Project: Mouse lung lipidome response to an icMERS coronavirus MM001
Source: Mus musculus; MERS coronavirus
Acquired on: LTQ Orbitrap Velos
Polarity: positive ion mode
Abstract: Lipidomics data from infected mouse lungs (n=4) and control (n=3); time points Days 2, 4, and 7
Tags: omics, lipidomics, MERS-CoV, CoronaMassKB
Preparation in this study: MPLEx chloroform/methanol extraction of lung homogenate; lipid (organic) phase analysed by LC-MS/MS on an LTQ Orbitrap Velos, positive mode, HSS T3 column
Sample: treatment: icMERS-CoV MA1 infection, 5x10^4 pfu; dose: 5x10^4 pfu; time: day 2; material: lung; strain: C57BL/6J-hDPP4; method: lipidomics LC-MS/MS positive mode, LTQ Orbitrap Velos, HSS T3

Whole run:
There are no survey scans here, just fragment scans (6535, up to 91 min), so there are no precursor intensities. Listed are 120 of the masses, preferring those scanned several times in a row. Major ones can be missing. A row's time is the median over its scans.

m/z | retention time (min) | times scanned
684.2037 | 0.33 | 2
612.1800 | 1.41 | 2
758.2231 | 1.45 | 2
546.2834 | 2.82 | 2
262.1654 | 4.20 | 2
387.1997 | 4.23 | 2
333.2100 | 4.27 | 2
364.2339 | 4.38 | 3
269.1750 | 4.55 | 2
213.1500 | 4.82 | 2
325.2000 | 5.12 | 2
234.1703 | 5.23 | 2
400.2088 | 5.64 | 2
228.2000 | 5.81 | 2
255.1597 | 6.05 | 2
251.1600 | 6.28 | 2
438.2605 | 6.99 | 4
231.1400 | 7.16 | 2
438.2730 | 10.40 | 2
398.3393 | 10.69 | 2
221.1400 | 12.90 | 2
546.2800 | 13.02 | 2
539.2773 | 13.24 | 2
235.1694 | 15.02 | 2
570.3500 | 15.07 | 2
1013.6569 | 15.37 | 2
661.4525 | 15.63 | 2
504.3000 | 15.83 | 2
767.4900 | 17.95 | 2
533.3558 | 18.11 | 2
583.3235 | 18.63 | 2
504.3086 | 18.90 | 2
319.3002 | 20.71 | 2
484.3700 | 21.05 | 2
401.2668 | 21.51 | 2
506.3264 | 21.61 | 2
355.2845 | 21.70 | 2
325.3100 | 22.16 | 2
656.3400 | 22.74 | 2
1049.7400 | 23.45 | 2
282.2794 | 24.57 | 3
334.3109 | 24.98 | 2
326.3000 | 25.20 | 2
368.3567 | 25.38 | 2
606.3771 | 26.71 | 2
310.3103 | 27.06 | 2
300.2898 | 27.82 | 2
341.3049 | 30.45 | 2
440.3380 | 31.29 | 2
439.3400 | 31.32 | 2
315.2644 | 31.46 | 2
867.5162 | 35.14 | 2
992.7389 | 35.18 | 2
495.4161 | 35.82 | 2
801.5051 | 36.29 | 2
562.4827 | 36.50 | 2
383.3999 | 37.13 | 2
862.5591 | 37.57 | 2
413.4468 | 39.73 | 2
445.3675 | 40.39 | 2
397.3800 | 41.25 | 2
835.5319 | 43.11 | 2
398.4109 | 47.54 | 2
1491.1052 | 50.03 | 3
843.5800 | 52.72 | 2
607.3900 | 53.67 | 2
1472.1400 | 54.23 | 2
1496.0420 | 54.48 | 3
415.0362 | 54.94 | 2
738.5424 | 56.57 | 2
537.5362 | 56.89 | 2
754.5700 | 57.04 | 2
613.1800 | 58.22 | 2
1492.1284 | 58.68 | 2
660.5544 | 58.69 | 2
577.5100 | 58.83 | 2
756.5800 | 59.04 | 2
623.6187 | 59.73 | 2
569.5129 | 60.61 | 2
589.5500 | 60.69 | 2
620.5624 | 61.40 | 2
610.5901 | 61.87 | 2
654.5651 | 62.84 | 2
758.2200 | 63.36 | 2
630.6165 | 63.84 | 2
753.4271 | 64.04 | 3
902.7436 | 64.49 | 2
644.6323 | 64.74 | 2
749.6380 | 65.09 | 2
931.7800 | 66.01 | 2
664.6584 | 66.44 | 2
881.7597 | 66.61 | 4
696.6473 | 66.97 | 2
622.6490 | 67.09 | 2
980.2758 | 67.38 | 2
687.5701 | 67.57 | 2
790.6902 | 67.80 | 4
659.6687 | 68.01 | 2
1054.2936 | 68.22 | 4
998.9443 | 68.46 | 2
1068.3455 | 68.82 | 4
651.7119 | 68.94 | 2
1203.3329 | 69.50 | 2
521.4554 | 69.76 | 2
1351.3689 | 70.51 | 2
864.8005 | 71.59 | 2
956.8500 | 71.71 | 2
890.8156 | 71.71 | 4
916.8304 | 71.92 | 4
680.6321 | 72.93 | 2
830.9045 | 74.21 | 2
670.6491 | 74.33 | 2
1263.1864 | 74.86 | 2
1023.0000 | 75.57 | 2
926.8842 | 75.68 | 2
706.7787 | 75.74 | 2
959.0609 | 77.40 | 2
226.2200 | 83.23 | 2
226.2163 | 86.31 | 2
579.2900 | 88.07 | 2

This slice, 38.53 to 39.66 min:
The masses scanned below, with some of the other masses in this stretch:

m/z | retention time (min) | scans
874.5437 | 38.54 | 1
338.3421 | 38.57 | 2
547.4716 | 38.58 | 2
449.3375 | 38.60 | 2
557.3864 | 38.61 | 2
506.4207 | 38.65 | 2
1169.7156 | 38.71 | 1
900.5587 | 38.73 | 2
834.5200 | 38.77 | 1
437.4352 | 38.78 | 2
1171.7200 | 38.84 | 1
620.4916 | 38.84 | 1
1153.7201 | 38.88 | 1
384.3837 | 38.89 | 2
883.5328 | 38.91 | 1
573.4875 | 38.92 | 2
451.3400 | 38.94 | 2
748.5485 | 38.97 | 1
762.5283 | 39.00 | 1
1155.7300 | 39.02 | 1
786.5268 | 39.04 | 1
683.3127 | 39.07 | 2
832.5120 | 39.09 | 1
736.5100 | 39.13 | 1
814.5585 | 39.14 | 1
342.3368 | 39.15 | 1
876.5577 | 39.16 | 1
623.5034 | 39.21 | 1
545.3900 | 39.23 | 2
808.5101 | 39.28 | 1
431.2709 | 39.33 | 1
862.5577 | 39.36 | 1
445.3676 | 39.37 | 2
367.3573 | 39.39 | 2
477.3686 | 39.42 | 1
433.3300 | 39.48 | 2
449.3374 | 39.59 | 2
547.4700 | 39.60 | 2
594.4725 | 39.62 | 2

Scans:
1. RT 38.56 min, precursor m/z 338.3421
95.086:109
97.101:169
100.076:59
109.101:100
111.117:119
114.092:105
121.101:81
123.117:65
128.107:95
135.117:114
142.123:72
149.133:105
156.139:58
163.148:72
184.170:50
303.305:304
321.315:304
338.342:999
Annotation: C22H44NO+; most likely C22H43NO as [M+H]+. No structure assigned. (p = 0.97). Class: Fatty Acyls.
Peaks: 338.342: C22H44NO+ (precursor); 321.315: C22H41O+ loss of NH3; 303.305: C22H39+ loss of H2O + NH3; 184.170: C11H22NO+ loss of C11H22; 163.148: C12H19+; 156.139: C9H18NO+ loss of C13H26; 149.133: C11H17+; 142.123: C8H16NO+ loss of C14H28; 135.117: C10H15+; 128.107: C7H14NO+; 123.117: C9H15+; 121.101: C9H13+; 114.092: C6H12NO+; 111.117: C8H15+; 109.101: C8H13+; 100.076: C5H10NO+; 97.101: C7H13+; 95.086: C7H11+

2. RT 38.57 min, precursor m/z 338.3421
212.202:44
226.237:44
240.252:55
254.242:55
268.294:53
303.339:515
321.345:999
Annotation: The ion is C22H44NO+. A better scan would help confirm this. Some main peaks are unassigned, so the spectrum may be mixed.

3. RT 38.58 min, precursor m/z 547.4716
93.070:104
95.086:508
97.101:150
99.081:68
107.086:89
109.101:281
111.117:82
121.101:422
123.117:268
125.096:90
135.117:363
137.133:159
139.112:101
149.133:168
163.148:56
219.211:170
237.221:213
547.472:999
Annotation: C35H63O4+; most likely C35H64O5 as [M+H-H2O]+. No structure assigned. (p = 0.92). Class: Glycerolipids.
Peaks: 547.472: C35H63O4+ (precursor); 237.221: C16H29O+; 219.211: C16H27+; 163.148: C12H19+; 149.133: C11H17+; 139.112: C9H15O+; 137.133: C10H17+; 135.117: C10H15+; 125.096: C8H13O+; 123.117: C9H15+; 121.101: C9H13+; 111.117: C8H15+; 109.101: C8H13+; 107.086: C8H11+; 99.081: C6H11O+; 97.101: C7H13+; 95.086: C7H11+; 93.070: C7H9+

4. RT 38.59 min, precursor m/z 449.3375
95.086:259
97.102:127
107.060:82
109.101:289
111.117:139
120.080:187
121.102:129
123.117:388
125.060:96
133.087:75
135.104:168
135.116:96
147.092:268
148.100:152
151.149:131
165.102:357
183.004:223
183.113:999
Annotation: Formula candidates: C26H45N2O4+, score 0.54. The first would be C26H44N2O4 as [M+H]+. If C26H45N2O4+: peaks explained: 183.113 C9H15N2O2+, 165.102 C9H13N2O+, 151.149 C11H19+, 147.092 C9H11N2+, 135.116 C10H15+, 125.060 C7H9O2+, 123.117 C9H15+, 121.102 C9H13+, 120.080 C8H10N+, 111.117 C8H15+, 109.101 C8H13+, 107.060 C6H7N2+, 97.102 C7H13+, 95.086 C7H11+.

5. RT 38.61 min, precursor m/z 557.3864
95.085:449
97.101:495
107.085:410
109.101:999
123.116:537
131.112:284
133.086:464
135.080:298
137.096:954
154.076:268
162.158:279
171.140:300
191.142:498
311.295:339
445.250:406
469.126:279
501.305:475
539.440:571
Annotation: Small ions: 109.101 C8H13+, 107.085 C8H11+, 97.101 C7H13+, 95.085 C7H11+.

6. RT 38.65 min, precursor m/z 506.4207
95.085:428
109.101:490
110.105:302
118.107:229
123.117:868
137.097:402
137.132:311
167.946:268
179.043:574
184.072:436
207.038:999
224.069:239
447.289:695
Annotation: Small ions: 123.117 C9H15+, 95.085 C7H11+.

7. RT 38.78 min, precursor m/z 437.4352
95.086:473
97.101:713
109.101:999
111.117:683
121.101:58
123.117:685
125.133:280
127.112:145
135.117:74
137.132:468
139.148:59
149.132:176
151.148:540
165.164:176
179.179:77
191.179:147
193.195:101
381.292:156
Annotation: C29H57O2+; most likely C29H56O2 as [M+H]+. No structure assigned. (p = 0.86).
Peaks: 193.195: C14H25+; 191.179: C14H23+; 179.179: C13H23+; 165.164: C12H21+; 151.148: C11H19+; 149.132: C11H17+; 139.148: C10H19+; 137.132: C10H17+; 135.117: C10H15+; 127.112: C8H15O+; 125.133: C9H17+; 123.117: C9H15+; 121.101: C9H13+; 111.117: C8H15+; 109.101: C8H13+; 97.101: C7H13+; 95.086: C7H11+

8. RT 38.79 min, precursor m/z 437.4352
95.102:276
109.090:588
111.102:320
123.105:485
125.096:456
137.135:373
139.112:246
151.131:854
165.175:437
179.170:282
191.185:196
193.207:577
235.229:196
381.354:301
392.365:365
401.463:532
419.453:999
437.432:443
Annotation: The ion is C29H57O2+. A better scan would help confirm this. Some main peaks are unassigned, so the spectrum may be mixed.

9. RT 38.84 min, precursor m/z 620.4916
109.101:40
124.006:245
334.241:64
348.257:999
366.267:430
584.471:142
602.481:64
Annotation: C34H70NO6S+; most likely C34H69NO6S as [M+H]+. No structure assigned. (p = 0.98). Class: Fatty Acyls.
Peaks: 602.481: C34H68NO5S+ loss of H2O; 584.471: C34H66NO4S+ loss of 2 H2O; 366.267: C18H40NO4S+; 348.257: C18H38NO3S+; 334.241: C17H36NO3S+; 124.006: C2H6NO3S+; 109.101: C8H13+
Candidates for C34H69NO6S [M+H]+, with the chance of each: CCCCCCCCCCCCCCCC(O)C(CS(=O)(=O)O)NC(=O)C(O)CCCCCCCCCCCCCC 0.21; CC(C)CCCCCCCCCCCCC(O)C(CS(=O)(=O)O)NC(=O)C(O)CCCCCCCCCCCC(C)C (in silico) 0.04; none of these 0.75

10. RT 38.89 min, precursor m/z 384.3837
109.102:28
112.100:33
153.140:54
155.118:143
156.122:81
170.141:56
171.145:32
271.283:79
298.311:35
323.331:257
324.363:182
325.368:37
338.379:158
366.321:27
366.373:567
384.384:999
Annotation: The ion is C24H50NO2+. (p = 0.96).
Peaks: 384.384: C24H50NO2+ (precursor); 366.373: C24H48NO+ loss of H2O; 338.379: C23H48N+ loss of CH2O2; 324.363: C22H46N+ loss of C2H4O2; 323.331: C22H43O+ loss of C2H7NO; 298.311: C19H40NO+ loss of C5H10O; 109.102: C8H13+

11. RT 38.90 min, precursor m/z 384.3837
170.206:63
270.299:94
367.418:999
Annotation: Best ion formula, uncertain: C24H50NO2+.

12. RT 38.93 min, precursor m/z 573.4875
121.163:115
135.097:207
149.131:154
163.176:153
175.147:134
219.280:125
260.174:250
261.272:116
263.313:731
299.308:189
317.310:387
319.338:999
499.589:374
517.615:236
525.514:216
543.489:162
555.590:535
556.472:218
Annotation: Best ion formula, uncertain: C37H65O4+.

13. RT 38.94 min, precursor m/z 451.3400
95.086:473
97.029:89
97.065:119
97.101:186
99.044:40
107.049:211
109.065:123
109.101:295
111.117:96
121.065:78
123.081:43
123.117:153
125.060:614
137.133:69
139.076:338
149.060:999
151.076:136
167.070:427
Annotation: Formula candidates: C27H47O5+, score 0.53. If C27H47O5+: fragment formulas: 167.070 C9H11O3+, 151.076 C9H11O2+, 149.060 C9H9O2+, 139.076 C8H11O2+, 137.133 C10H17+, 125.060 C7H9O2+, 123.117 C9H15+, 123.081 C8H11O+, 121.065 C8H9O+, 111.117 C8H15+, 109.101 C8H13+, 109.065 C7H9O+, 107.049 C7H7O+, 99.044 C5H7O2+, 97.101 C7H13+, 97.065 C6H9O+, 97.029 C5H5O2+, 95.086 C7H11+.

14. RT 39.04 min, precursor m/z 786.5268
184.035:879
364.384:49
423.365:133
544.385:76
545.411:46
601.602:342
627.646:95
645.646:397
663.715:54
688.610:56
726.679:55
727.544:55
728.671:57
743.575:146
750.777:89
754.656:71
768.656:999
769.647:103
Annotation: Best ion formula, uncertain: C42H77NO10P+. Some main peaks are unassigned, so the spectrum may be mixed.

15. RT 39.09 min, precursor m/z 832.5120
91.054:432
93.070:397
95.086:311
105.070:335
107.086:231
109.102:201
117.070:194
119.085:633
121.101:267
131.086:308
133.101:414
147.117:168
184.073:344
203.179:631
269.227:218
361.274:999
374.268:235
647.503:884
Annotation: PS 40:8, C46H74NO10P, [M+H]+; phosphatidylserine by its class-specific fragments.
Peaks: 374.268: C23H36NO3+; 361.274: C23H37O3+; 269.227: C20H29+; 203.179: C15H23+; 147.117: C11H15+; 133.101: C10H13+; 131.086: C10H11+; 121.101: C9H13+; 119.085: C9H11+; 117.070: C9H9+; 109.102: C8H13+; 107.086: C8H11+; 105.070: C8H9+; 95.086: C7H11+; 93.070: C7H9+; 91.054: C7H7+

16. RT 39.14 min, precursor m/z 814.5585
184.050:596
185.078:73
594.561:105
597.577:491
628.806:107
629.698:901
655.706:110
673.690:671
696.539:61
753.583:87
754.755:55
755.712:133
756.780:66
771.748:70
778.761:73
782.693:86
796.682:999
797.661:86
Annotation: Best ion formula, uncertain: C44H81NO10P+. Some main peaks are unassigned, so the spectrum may be mixed.

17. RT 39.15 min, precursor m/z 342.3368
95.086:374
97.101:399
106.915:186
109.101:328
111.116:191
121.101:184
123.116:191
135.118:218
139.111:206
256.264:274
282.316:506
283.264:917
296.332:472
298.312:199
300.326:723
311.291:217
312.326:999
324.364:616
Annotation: C21H44NO2+; most likely C21H43NO2 as [M+H]+. No structure assigned. (p = 0.82).
Peaks: 312.326: C20H42NO+ loss of CH2O; 300.326: C19H42NO+ loss of C2H2O; 298.312: C19H40NO+ loss of C2H4O; 296.332: C20H42N+ loss of CH2O2; 283.264: C18H35O2+ loss of C3H9N; 282.316: C19H40N+ loss of C2H4O2; 256.264: C16H34NO+ loss of C5H10O; 139.111: C9H15O+; 135.118: C10H15+; 123.116: C9H15+; 121.101: C9H13+; 111.116: C8H15+; 109.101: C8H13+; 97.101: C7H13+; 95.086: C7H11+

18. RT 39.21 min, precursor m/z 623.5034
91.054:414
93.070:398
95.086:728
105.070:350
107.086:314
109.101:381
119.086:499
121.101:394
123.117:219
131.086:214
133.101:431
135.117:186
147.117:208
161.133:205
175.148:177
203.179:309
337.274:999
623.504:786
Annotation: C41H67O4+; most likely C41H68O5 as [M+H-H2O]+. No structure assigned. (p = 0.93). Class: Glycerolipids.
Peaks: 623.504: C41H67O4+ (precursor); 337.274: C21H37O3+; 203.179: C15H23+; 175.148: C13H19+; 161.133: C12H17+; 147.117: C11H15+; 135.117: C10H15+; 133.101: C10H13+; 131.086: C10H11+; 123.117: C9H15+; 121.101: C9H13+; 119.086: C9H11+; 109.101: C8H13+; 107.086: C8H11+; 105.070: C8H9+; 95.086: C7H11+; 93.070: C7H9+; 91.054: C7H7+

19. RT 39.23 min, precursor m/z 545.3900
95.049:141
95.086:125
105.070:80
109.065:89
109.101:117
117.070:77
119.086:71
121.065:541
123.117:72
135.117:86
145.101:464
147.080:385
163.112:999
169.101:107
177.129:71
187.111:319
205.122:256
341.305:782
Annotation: Small ions: 145.101 C11H13+, 135.117 C10H15+, 119.086 C9H11+, 117.070 C9H9+, 109.101 C8H13+, 105.070 C8H9+, 95.086 C7H11+.

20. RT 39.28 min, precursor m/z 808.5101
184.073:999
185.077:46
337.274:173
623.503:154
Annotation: C44H75NO10P+; most likely C44H74NO10P as [M+H]+. No structure assigned. (p = 0.96). Class: Glycerophospholipids.
Peaks: 337.274: C21H37O3+; 184.073: C5H15NO4P+

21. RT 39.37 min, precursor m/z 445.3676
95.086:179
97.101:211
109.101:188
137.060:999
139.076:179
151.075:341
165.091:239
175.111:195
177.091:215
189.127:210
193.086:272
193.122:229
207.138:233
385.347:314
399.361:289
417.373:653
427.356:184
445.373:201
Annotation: The ion is C29H49O3+. (p = 1.00). Class: Prenol lipids.
Peaks: 445.373: C29H49O3+ (precursor); 427.356: C29H47O2+ loss of H2O; 417.373: C28H49O2+ loss of CO; 399.361: C28H47O+ loss of CH2O2; 385.347: C27H45O+ loss of C2H4O2; 207.138: C13H19O2+; 193.122: C12H17O2+; 193.086: C11H13O3+; 189.127: C13H17O+; 177.091: C11H13O2+; 175.111: C12H15O+; 165.091: C10H13O2+; 151.075: C9H11O2+; 139.076: C8H11O2+; 137.060: C8H9O2+; 109.101: C8H13+; 97.101: C7H13+; 95.086: C7H11+

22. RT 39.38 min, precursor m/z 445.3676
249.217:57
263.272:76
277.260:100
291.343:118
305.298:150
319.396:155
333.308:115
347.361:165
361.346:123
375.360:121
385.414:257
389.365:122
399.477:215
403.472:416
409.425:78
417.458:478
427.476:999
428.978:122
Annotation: The ion is C29H49O3+. A better scan would help confirm this. Some main peaks are unassigned, so the spectrum may be mixed.

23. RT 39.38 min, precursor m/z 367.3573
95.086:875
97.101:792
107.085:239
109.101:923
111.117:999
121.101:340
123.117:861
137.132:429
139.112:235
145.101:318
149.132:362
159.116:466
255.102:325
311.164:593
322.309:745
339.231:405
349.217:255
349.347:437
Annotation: C24H47O2+; most likely C24H46O2 as [M+H]+. No structure assigned. (p = 0.91).
Peaks: 349.347: C24H45O+ loss of H2O; 149.132: C11H17+; 139.112: C9H15O+; 137.132: C10H17+; 123.117: C9H15+; 121.101: C9H13+; 111.117: C8H15+; 109.101: C8H13+; 107.085: C8H11+; 97.101: C7H13+; 95.086: C7H11+

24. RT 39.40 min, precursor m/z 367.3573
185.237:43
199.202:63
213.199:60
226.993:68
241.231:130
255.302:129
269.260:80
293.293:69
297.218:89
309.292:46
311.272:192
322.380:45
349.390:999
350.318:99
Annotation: The ion is C24H47O2+. A better scan would help confirm this. Some main peaks are unassigned, so the spectrum may be mixed.

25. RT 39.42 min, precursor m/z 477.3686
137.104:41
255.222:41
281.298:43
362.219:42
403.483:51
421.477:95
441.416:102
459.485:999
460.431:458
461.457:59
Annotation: Best ion formula, uncertain: C28H49N2O4+. This ion alone may not settle the call. Some main peaks are unassigned, so the spectrum may be mixed.

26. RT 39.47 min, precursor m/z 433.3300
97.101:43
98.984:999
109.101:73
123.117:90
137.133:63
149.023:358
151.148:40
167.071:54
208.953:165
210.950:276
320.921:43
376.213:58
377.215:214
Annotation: Small ions: 137.133 C10H17+, 123.117 C9H15+.

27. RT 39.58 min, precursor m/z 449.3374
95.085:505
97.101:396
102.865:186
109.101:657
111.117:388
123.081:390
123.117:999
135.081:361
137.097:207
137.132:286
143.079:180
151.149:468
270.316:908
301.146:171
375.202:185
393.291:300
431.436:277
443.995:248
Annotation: Small ions: 151.149 C11H19+, 137.132 C10H17+, 137.097 C9H13O+, 123.117 C9H15+, 111.117 C8H15+, 109.101 C8H13+, 97.101 C7H13+, 95.085 C7H11+. Formula candidates: C26H45N2O4+, score 0.34.

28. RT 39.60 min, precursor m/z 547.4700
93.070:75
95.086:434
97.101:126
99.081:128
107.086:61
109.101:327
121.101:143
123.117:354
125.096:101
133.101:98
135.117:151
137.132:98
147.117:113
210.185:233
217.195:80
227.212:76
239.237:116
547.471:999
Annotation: Best ion formula, uncertain: C35H63O4+.
Peaks: 547.471: C35H63O4+ (precursor); 239.237: C16H31O+; 217.195: C16H25+; 147.117: C11H15+; 137.132: C10H17+; 135.117: C10H15+; 133.101: C10H13+; 125.096: C8H13O+; 123.117: C9H15+; 121.101: C9H13+; 109.101: C8H13+; 107.086: C8H11+; 99.081: C6H11O+; 97.101: C7H13+; 95.086: C7H11+; 93.070: C7H9+

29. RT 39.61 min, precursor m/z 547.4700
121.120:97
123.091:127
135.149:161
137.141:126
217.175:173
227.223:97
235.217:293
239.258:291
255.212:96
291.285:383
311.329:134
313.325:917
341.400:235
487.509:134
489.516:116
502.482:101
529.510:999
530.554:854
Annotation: The ion is C35H63O4+. A better scan would help confirm this.

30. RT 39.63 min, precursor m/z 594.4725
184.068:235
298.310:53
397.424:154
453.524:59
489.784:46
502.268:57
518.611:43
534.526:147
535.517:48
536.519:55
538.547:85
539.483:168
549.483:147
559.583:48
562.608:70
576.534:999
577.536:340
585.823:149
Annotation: Best ion formula, uncertain: C35H64NO6+. Some main peaks are unassigned, so the spectrum may be mixed.

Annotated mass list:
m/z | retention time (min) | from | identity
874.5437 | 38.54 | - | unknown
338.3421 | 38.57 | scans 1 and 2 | probably C22H43NO [M+H]+
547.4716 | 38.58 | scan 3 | probably C35H64O5 [M+H-H2O]+
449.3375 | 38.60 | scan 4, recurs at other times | unknown (perhaps background, or a peak's tail)
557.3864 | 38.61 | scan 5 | unknown
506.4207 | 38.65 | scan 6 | unknown
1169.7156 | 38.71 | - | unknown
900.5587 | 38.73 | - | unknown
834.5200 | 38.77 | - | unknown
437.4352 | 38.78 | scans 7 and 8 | probably C29H56O2 [M+H]+
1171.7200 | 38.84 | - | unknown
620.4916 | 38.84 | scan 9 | probably C34H69NO6S [M+H]+
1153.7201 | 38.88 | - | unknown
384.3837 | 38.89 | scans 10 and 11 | C24H50NO2+
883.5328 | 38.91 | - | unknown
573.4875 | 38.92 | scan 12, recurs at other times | tentatively C37H65O4+ (perhaps background, or a peak's tail)
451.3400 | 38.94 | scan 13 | unknown
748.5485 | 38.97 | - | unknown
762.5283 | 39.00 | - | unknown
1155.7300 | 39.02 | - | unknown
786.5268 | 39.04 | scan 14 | tentatively C42H77NO10P+ (the spectrum may be mixed)
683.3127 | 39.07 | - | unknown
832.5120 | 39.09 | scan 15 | PS 40:8, C46H74NO10P [M+H]+
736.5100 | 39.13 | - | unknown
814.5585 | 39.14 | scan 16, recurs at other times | tentatively C44H81NO10P+ (the spectrum may be mixed) (perhaps background, or a peak's tail)
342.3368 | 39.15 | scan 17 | probably C21H43NO2 [M+H]+
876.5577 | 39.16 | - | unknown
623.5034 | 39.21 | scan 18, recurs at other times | probably C41H68O5 [M+H-H2O]+ (perhaps background, or a peak's tail)
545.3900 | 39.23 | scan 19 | unknown
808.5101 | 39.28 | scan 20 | probably C44H74NO10P [M+H]+
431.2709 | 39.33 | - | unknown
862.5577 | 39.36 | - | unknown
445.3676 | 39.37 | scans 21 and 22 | C29H49O3+
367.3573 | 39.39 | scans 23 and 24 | probably C24H46O2 [M+H]+
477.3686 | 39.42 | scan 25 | tentatively C28H49N2O4+ (the spectrum may be mixed)
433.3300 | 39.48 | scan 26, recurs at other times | unknown (perhaps background, or a peak's tail)
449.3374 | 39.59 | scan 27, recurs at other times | unknown (perhaps background, or a peak's tail)
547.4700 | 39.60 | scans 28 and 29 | tentatively C35H63O4+
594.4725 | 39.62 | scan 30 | tentatively C35H64NO6+ (the spectrum may be mixed)